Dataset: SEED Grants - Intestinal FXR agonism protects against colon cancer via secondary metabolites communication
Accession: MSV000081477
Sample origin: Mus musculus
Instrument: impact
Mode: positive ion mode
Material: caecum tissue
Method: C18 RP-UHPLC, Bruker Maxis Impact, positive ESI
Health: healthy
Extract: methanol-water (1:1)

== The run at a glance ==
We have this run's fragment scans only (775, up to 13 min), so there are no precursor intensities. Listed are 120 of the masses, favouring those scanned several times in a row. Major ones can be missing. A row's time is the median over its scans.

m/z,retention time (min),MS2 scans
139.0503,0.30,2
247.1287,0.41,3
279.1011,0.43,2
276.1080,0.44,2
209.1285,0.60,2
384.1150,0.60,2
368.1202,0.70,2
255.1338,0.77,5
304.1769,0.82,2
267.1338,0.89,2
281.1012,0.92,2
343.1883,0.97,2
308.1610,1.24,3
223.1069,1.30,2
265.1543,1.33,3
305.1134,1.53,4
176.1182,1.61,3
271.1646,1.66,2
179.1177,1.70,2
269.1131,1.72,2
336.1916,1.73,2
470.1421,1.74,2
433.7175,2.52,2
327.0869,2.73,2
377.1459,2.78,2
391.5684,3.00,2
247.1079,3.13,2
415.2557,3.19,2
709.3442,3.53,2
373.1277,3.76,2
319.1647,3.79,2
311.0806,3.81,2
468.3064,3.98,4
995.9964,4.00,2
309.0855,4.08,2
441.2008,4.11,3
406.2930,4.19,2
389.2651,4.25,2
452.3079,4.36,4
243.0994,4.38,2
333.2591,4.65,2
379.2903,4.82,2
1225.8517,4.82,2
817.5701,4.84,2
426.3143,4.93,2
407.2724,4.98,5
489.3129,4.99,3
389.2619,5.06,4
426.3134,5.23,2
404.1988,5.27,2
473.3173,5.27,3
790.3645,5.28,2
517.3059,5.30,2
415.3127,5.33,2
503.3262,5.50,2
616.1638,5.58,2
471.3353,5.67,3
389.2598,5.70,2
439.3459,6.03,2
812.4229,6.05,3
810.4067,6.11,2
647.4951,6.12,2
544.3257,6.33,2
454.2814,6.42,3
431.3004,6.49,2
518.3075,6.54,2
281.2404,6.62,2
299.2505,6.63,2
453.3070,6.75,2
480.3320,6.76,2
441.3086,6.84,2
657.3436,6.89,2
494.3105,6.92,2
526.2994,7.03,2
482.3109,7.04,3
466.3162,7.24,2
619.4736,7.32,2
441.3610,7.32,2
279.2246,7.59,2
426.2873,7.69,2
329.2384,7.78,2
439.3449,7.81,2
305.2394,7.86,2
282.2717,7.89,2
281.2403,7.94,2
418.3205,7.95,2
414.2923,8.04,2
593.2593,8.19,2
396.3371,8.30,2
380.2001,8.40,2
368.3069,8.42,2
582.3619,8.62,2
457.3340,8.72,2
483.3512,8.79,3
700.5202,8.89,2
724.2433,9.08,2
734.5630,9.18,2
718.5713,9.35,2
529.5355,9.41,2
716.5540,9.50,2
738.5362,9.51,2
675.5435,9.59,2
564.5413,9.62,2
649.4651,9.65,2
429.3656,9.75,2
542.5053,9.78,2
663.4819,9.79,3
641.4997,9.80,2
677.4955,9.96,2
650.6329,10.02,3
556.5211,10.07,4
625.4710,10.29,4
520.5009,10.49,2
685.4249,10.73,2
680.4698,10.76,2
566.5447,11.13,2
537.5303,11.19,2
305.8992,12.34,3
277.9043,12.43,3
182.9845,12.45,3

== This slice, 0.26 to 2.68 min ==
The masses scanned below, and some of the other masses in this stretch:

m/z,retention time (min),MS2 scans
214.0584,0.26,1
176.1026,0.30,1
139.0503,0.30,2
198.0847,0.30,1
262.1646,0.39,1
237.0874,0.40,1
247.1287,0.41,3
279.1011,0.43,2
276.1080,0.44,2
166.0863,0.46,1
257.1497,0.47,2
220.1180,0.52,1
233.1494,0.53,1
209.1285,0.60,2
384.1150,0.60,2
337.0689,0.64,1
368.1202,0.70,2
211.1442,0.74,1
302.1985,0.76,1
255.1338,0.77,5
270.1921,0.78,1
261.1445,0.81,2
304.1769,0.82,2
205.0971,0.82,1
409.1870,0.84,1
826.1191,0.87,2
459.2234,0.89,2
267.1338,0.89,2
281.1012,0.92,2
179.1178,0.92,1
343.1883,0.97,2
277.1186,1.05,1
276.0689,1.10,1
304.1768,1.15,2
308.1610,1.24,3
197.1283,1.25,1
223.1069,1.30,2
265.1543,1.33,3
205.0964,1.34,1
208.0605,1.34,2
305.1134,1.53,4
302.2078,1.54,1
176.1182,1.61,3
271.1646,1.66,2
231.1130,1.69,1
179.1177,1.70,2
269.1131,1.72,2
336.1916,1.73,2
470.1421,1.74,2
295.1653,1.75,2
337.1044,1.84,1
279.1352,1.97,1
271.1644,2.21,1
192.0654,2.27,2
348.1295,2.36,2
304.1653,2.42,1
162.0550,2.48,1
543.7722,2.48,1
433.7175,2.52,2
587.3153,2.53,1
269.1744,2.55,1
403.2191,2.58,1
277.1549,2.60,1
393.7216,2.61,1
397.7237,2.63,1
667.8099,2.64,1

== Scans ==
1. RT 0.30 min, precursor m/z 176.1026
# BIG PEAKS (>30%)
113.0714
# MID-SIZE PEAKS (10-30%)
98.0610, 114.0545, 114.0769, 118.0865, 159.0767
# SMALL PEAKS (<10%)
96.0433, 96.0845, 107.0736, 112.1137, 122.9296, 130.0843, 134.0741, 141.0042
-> Likely formula C6H13N3O3 ([M+H]+, ion C6H14N3O3+). Estimated probability 0.91. Likely class: Carboxylic acids and derivatives.
Structure candidates for C6H13N3O3 [M+H]+, most likely first: Citrulline, NC(=O)NCCCC(N)C(=O)O: 44% | something else: 56%
Peak assignments: 98.0610 C5H8NO+ (CH6N2O2 lost) | 113.0714 C5H9N2O+ (CH5NO2 lost) | 114.0545 C5H8NO2+ (CH6N2O lost) | 118.0865 C5H12NO2+ (CH2N2O lost) | 159.0767 C6H11N2O3+ (NH3 lost)

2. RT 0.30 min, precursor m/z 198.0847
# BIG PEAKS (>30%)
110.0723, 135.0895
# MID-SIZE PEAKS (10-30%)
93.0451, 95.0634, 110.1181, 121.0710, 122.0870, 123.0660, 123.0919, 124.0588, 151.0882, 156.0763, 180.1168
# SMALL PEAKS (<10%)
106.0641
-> Appears at about the same time as scan 1, and together they fit one molecule, C6H13N3O3, as [M+H]+ there and [M+Na]+ here. [M+Na]+ of C6H13N3O3, probably Citrulline, NC(=O)NCCCC(N)C(=O)O. Another ion of the same compound would help confirm this. Estimated probability 0.87.
Peak assignments: 93.0451 C5H5N2+ | 110.0723 C5H8N3+ | 156.0763 C6H10N3O2+

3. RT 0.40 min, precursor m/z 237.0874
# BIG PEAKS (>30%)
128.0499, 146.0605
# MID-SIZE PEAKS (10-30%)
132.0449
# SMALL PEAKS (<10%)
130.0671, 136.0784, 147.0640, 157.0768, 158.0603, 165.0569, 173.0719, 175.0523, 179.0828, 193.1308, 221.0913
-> Likely formula C11H12N2O4 ([M+H]+, ion C11H13N2O4+). Estimated probability 0.91.
Structure candidates for C11H12N2O4 [M+H]+, most likely first: 3-(3-hydroxy-2-oxo-2,3-dihydro-1H-indol-3-yl)-alanine, NC(CC1(O)C(=O)Nc2ccccc21)C(=O)O: 31% | O=C(O)C1CC2c3ccccc3N(O)C2(O)N1: 11% | 2-amino-3-(3,4-dihydroxyindol-3-yl)propanoic acid, NC(CC1(O)C=Nc2cccc(O)c21)C(=O)O: 4% | something else: 54%
Peak assignments: 128.0499 C9H6N+ | 132.0449 C8H6NO+ | 146.0605 C9H8NO+ (C2H5NO3 lost) | 157.0768 C10H9N2+ (CH4O4 lost) | 158.0603 C10H8NO+ (CH5NO3 lost) | 173.0719 C10H9N2O+ (CH2O2 + H2O lost) | 179.0828 C9H11N2O2+ (C2H2O2 lost)

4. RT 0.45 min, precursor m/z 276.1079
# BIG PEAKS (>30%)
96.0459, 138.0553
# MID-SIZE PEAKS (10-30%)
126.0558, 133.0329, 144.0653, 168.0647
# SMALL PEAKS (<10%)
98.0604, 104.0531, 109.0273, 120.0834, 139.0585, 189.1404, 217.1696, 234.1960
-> Ion formula C11H18NO7+; adduct and structure open. Estimated probability 0.98. Likely class: Organooxygen compounds.
Peak assignments: 98.0604 C5H8NO+ | 126.0558 C6H8NO2+ | 138.0553 C7H8NO2+ | 144.0653 C6H10NO3+ | 168.0647 C8H10NO3+

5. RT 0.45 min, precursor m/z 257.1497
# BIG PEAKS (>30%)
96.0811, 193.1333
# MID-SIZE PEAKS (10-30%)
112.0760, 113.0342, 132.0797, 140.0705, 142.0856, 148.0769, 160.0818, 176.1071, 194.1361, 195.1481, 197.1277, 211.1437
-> Likely formula C12H20N2O4 ([M+H]+, ion C12H21N2O4+). Estimated probability 0.76.
Peak assignments: 96.0811 C6H10N+ | 112.0760 C6H10NO+ | 113.0342 C4H5N2O2+ | 140.0705 C7H10NO2+ | 142.0856 C7H12NO2+ | 176.1071 C11H14NO+ | 193.1333 C11H17N2O+ (CH2O2 + H2O lost) | 197.1277 C10H17N2O2+ (C2H4O2 lost) | 211.1437 C11H19N2O2+ (CH2O2 lost)

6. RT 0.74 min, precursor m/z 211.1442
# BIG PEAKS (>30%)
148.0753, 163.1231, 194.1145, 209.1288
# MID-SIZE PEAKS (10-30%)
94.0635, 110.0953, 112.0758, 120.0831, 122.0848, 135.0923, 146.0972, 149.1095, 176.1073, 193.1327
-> Ion formula C11H19N2O2+; adduct and structure open. Estimated probability 0.99.
Peak assignments: 112.0758 C6H10NO+ (C5H9NO lost) | 122.0848 C7H10N2+• | 135.0923 C8H11N2+ (C3H8O2 lost) | 146.0972 C10H12N+ | 148.0753 C9H10NO+ | 163.1231 C10H15N2+ (CH4O2 lost) | 176.1073 C11H14NO+ (H2O + NH3 lost) | 193.1327 C11H17N2O+ (H2O lost)

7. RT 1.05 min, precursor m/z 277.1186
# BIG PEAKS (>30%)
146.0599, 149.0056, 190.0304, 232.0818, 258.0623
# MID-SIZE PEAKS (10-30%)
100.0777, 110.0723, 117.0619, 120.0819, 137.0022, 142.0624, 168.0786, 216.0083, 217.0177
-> Tentative composition C14H17N2O4+.

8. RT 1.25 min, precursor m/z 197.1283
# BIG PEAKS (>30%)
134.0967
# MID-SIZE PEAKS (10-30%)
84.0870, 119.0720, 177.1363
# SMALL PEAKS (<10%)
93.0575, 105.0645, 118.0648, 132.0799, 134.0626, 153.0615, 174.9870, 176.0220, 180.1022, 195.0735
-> Ion formula C10H17N2O2+; adduct and structure open. Estimated probability 0.97.
Peak assignments: 118.0648 C8H8N+ | 134.0967 C9H12N+ (CH5NO2 lost) | 180.1022 C10H14NO2+ (NH3 lost)

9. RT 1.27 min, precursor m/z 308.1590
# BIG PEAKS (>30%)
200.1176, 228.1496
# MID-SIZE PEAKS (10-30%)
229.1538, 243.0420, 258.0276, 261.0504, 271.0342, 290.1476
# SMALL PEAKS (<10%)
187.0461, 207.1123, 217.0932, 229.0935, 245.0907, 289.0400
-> Tentative formulas, best first: C15H22N3O4+, score 0.22. Precursor loses H2O to 290.1476.

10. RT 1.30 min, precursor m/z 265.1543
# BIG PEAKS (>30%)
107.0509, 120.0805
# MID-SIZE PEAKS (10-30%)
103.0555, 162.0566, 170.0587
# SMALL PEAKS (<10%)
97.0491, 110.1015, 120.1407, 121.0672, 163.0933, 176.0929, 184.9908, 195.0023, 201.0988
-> Likely formula C14H20N2O3 ([M+H]+, ion C14H21N2O3+). Estimated probability 0.77.
Peak assignments: 120.0805 C8H10N+

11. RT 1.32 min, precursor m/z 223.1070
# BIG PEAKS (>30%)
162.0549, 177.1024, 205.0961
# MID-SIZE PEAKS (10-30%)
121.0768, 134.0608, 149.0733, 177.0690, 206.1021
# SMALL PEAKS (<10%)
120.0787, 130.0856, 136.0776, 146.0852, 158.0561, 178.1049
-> Likely formula C11H14N2O3 ([M+H]+, ion C11H15N2O3+). Estimated probability 0.76.
Peak assignments: 121.0768 C7H9N2+ | 130.0856 C6H12NO2+ (C5H3NO lost) | 134.0608 C8H8NO+ (C3H7NO2 lost) | 162.0549 C9H8NO2+ (C2H7NO lost) | 177.1024 C10H13N2O+ (CH2O2 lost)

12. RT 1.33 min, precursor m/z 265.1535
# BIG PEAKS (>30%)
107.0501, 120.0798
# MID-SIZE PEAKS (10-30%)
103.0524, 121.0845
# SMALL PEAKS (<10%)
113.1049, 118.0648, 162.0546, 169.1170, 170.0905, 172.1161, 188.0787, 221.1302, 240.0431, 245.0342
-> Ion formula C14H21N2O3+; adduct and structure open. This scan alone may not settle the call.

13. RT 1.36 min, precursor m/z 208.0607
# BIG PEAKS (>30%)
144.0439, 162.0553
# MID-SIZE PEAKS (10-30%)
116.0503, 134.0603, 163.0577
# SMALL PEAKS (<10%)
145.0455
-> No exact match. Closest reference: 2-oxo-1,2,3,4-tetrahydroquinoline-4-carboxylic acid, O=C1CC(C(=O)O)c2ccccc2N1 ([M+H]+ 192.0655), shifted by +15.9949 (+O). Formula C10H9NO4, [M+H]+. Reads as an extra oxygen (hydroxylated or oxidized form). The scaffold is a hypothesis.
Peak assignments: 134.0603 C8H8NO+ (C2H2O3 lost) | 144.0439 C9H6NO+ (CH2O2 + H2O lost) | 162.0553 C9H8NO2+ (CH2O2 lost)

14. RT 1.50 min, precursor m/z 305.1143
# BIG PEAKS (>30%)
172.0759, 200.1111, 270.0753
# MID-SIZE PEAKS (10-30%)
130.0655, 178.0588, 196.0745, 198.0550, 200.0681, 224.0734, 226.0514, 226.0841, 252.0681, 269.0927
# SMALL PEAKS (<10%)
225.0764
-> Precursor loses 2 H2O to 269.0927. Low-mass fragments fit 130.0655 C9H8N+.

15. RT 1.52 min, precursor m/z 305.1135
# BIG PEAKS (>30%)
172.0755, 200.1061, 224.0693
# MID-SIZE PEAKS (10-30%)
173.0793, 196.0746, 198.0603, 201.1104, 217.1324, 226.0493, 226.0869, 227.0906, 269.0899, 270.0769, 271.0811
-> Precursor loses H2O + NH3 to 270.0769.

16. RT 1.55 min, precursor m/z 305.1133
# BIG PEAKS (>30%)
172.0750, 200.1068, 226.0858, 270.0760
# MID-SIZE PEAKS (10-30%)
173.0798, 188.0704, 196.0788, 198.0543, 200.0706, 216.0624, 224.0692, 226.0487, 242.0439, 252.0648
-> Tentative formulas, best first: C15H17N2O5+, score 0.72. If right, neutral C15H16N2O5, [M+H]+. Assuming C15H17N2O5+: peaks explained: 270.0760 C15H12NO4+, 252.0648 C15H10NO3+, 242.0439 C13H8NO4+, 226.0858 C14H12NO2+, 200.1068 C13H14NO+, 200.0706 C12H10NO2+, 198.0543 C12H8NO2+, 188.0704 C11H10NO2+, 172.0750 C11H10NO+. Precursor loses H2O + NH3 to 270.0760.

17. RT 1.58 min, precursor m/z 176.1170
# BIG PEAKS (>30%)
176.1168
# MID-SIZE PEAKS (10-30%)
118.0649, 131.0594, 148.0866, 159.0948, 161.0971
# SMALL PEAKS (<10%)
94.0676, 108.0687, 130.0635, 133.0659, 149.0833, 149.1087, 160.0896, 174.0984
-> Precursor loses C2H4 to 148.0866, C2H7N to 131.0594. Low-mass fragments fit 148.0866 C8H10N3+, 118.0649 C8H8N+.

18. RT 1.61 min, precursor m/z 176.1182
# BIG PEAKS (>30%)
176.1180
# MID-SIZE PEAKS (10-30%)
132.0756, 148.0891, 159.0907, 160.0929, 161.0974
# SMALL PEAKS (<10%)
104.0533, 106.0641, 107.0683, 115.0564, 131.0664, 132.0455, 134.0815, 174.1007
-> Likely formula C10H13N3 ([M+H]+, ion C10H14N3+).

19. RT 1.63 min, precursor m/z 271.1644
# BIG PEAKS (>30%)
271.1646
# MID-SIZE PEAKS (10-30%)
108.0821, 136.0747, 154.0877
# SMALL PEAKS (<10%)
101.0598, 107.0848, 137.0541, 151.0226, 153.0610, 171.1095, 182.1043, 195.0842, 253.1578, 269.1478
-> Tentative composition C13H23N2O4+. This scan alone may not settle the call.

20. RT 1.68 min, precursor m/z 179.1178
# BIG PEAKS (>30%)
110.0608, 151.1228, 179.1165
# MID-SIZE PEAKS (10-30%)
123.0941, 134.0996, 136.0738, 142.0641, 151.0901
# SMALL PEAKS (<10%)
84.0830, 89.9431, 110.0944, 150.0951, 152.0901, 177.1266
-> Precursor loses CO to 151.1228. Low-mass fragments fit 151.1228 C9H15N2+, 110.0608 C6H8NO+.

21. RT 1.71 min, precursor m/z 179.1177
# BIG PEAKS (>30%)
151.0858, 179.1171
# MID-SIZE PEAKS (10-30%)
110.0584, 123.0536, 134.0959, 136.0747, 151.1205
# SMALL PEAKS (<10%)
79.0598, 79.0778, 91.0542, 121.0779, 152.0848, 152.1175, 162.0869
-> Tentative composition C10H15N2O+.

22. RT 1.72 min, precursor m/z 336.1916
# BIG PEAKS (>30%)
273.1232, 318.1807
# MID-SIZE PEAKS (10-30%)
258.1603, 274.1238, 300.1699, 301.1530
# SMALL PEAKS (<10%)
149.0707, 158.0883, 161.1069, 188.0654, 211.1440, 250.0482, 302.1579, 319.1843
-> Likely formula C17H25N3O4 ([M+H]+, ion C17H26N3O4+). Estimated probability 0.78.
Peak assignments: 149.0707 C8H9N2O+ | 161.1069 C10H13N2+ | 211.1440 C11H19N2O2+ | 258.1603 C15H20N3O+ (C2H6O3 lost) | 273.1232 C15H17N2O3+ | 300.1699 C17H22N3O2+ (2 H2O lost) | 318.1807 C17H24N3O3+ (H2O lost)

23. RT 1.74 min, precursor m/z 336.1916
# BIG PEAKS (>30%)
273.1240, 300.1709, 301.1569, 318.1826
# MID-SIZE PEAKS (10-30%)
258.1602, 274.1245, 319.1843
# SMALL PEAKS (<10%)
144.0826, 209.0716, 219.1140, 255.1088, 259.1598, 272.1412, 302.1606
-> Likely formula C17H25N3O4 ([M+H]+, ion C17H26N3O4+). Estimated probability 0.81.
Peak assignments: 219.1140 C12H15N2O2+ | 258.1602 C15H20N3O+ (C2H6O3 lost) | 273.1240 C15H17N2O3+ | 300.1709 C17H22N3O2+ (2 H2O lost) | 301.1569 C17H21N2O3+ (H2O + NH3 lost) | 318.1826 C17H24N3O3+ (H2O lost)

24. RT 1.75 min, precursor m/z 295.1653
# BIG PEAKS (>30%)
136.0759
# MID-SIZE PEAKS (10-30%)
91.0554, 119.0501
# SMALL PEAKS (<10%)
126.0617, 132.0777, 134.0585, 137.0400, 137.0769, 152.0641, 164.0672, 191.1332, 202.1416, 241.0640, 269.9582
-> Likely formula C15H22N2O4 ([M+H]+, ion C15H23N2O4+). Estimated probability 0.91.
Peak assignments: 119.0501 C8H7O+ | 136.0759 C8H10NO+

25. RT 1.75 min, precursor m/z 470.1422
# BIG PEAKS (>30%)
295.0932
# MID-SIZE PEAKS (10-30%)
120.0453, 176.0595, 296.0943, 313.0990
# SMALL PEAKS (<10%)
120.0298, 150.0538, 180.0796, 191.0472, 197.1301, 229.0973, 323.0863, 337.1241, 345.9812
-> Tentative composition C20H20N7O7+. Estimated probability 0.61. Likely class: Carboxylic acids and derivatives.
Peak assignments: 120.0453 C7H6NO+ | 229.0973 C13H13N2O2+

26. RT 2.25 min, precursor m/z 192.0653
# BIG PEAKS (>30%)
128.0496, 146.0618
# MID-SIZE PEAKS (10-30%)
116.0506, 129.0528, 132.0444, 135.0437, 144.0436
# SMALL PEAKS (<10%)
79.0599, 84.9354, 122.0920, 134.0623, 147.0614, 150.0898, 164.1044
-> Ion formula C10H10NO3+; adduct and structure open. Estimated probability 0.98. Likely class: Indoles and derivatives. This scan alone may not settle the call.
Peak assignments: 116.0506 C8H6N+ (C2H4O3 lost) | 128.0496 C9H6N+ (CH2O2 + H2O lost) | 132.0444 C8H6NO+ (C2H4O2 lost) | 135.0437 C8H7O2+ (C2H3NO lost) | 144.0436 C9H6NO+ (CH4O2 lost)

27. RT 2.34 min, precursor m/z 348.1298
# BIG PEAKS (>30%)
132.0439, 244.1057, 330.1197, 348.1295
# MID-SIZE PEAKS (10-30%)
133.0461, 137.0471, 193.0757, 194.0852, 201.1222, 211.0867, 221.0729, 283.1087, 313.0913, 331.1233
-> Precursor loses H2O to 330.1197.

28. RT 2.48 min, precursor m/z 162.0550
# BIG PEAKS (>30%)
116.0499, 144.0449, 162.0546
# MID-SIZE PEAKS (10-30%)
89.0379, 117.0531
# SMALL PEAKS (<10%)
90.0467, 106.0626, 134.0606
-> Likely formula C9H7NO2 ([M+H]+, ion C9H8NO2+). Estimated probability 0.98. Likely class: Quinolines and derivatives.
Peak assignments: 89.0379 C7H5+ (C2H3NO2 lost) | 116.0499 C8H6N+ (CH2O2 lost) | 134.0606 C8H8NO+ (CO lost) | 144.0449 C9H6NO+ (H2O lost) | 162.0546 precursor

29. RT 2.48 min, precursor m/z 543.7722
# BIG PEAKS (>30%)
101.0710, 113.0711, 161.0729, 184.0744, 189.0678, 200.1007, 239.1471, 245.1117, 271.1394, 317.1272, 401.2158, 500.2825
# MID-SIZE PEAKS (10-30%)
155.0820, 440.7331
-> Low-mass fragments fit 113.0711 C5H9N2O+, 101.0710 C4H9N2O+.

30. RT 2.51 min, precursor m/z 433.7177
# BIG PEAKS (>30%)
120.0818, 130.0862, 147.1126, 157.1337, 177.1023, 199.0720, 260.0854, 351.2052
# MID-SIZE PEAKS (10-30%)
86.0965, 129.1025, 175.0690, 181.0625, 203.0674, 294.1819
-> Low-mass fragments fit 147.1126 C6H15N2O2+, 120.0818 C8H10N+, 86.0965 C5H12N+.

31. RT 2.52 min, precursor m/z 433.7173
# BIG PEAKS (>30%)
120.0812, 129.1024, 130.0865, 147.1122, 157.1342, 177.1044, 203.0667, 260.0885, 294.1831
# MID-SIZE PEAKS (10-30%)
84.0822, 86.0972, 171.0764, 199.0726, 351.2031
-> Low-mass fragments fit 171.0764 C7H11N2O3+, 157.1342 C8H17N2O+, 147.1122 C6H15N2O2+, 120.0812 C8H10N+, 86.0972 C5H12N+.

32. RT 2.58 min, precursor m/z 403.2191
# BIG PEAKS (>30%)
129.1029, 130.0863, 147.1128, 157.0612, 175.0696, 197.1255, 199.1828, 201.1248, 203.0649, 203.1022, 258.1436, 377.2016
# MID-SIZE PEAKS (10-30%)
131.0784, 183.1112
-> Low-mass fragments fit 147.1128 C6H15N2O2+, 129.1029 C6H13N2O+.

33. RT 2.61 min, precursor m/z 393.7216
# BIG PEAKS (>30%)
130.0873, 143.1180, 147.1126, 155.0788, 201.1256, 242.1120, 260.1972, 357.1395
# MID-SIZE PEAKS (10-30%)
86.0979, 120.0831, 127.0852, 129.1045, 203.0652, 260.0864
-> Low-mass fragments fit 147.1126 C6H15N2O2+, 130.0873 C6H12NO2+.

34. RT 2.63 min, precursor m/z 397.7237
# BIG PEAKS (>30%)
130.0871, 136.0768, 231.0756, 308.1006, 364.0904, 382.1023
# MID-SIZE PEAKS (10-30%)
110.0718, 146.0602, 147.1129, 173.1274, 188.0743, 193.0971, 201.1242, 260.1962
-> Low-mass fragments fit 147.1129 C6H15N2O2+, 136.0768 C8H10NO+, 130.0871 C6H12NO2+.

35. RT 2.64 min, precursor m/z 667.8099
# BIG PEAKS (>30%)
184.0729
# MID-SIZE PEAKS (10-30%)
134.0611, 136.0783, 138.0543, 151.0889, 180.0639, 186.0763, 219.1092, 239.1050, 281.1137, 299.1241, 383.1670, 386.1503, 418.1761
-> Unknown.

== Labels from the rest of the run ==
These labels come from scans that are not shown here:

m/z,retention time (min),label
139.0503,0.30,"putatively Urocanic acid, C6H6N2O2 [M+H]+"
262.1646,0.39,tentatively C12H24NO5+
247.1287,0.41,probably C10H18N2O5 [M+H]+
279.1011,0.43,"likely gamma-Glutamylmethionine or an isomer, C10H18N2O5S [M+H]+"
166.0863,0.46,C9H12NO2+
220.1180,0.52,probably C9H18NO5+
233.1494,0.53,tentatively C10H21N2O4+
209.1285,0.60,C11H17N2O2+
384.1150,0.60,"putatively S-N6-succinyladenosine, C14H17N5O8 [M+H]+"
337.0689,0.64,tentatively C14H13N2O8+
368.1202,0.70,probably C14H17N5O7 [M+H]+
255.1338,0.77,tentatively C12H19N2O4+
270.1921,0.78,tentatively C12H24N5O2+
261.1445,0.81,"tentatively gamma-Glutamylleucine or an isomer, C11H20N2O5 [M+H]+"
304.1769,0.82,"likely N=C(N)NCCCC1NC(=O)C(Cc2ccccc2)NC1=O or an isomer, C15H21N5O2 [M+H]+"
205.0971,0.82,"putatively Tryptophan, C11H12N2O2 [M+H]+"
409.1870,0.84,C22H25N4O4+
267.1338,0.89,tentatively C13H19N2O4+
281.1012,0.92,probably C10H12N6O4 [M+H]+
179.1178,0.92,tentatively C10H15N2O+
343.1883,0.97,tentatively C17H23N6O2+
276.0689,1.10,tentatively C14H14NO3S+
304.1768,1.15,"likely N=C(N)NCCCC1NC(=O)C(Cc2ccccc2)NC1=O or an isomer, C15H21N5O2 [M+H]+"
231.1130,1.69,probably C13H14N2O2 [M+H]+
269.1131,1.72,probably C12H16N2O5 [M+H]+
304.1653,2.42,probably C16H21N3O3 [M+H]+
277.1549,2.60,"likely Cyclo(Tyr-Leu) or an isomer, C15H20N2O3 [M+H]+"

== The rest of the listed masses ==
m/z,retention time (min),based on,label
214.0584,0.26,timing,probably [M+K]+ of the molecule that gives 198.0847 (likely Citrulline)
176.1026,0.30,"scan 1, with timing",probably [M+H]+ of the molecule that gives 198.0847 (likely Citrulline)
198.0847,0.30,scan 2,"likely Citrulline, C6H13N3O3 [M+Na]+"
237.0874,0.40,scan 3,probably C11H12N2O4 [M+H]+
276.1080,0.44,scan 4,C11H18NO7+
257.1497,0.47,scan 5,probably C12H20N2O4 [M+H]+
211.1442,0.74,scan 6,C11H19N2O2+
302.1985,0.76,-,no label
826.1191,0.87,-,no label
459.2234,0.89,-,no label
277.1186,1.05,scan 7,tentatively C14H17N2O4+
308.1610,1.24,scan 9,no label
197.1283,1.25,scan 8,C10H17N2O2+
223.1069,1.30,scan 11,probably C11H14N2O3 [M+H]+
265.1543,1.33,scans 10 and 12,probably C14H20N2O3 [M+H]+
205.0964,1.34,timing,probably [M+H-H2O]+ of the molecule that gives 223.1069 (C11H14N2O3)
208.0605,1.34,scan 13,probably C10H9NO4 [M+H]+
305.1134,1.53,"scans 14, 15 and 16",no label
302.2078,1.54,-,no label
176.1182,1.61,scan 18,probably C10H13N3 [M+H]+
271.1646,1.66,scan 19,tentatively C13H23N2O4+
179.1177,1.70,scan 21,tentatively C10H15N2O+
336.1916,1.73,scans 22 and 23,probably C17H25N3O4 [M+H]+
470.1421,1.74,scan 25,tentatively C20H20N7O7+
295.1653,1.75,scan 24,probably C15H22N2O4 [M+H]+
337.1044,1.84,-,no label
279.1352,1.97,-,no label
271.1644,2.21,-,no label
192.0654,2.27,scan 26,probably C10H10NO3+
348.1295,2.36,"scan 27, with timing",probably [M+2Na-H]+ of the molecule that gives 304.1653 (C16H21N3O3)
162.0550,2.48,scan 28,probably C9H7NO2 [M+H]+
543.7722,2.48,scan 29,no label
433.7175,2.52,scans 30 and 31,no label
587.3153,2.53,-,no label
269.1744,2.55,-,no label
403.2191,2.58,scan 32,no label
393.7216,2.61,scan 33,no label
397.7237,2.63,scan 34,no label
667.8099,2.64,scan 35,no label

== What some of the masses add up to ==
- At 0.30 min, 3 masses probably come from one molecule, likely Citrulline (C6H13N3O3): 198.0847 [M+Na]+, 176.1026 [M+H]+ and 214.0584 [M+K]+.
- At 1.30 min, 2 masses probably come from one molecule, C11H14N2O3: 223.1069 [M+H]+ and 205.0964 [M+H-H2O]+.
- At 2.42 min, 2 masses probably come from one molecule, C16H21N3O3: 304.1653 [M+H]+ and 348.1295 [M+2Na-H]+.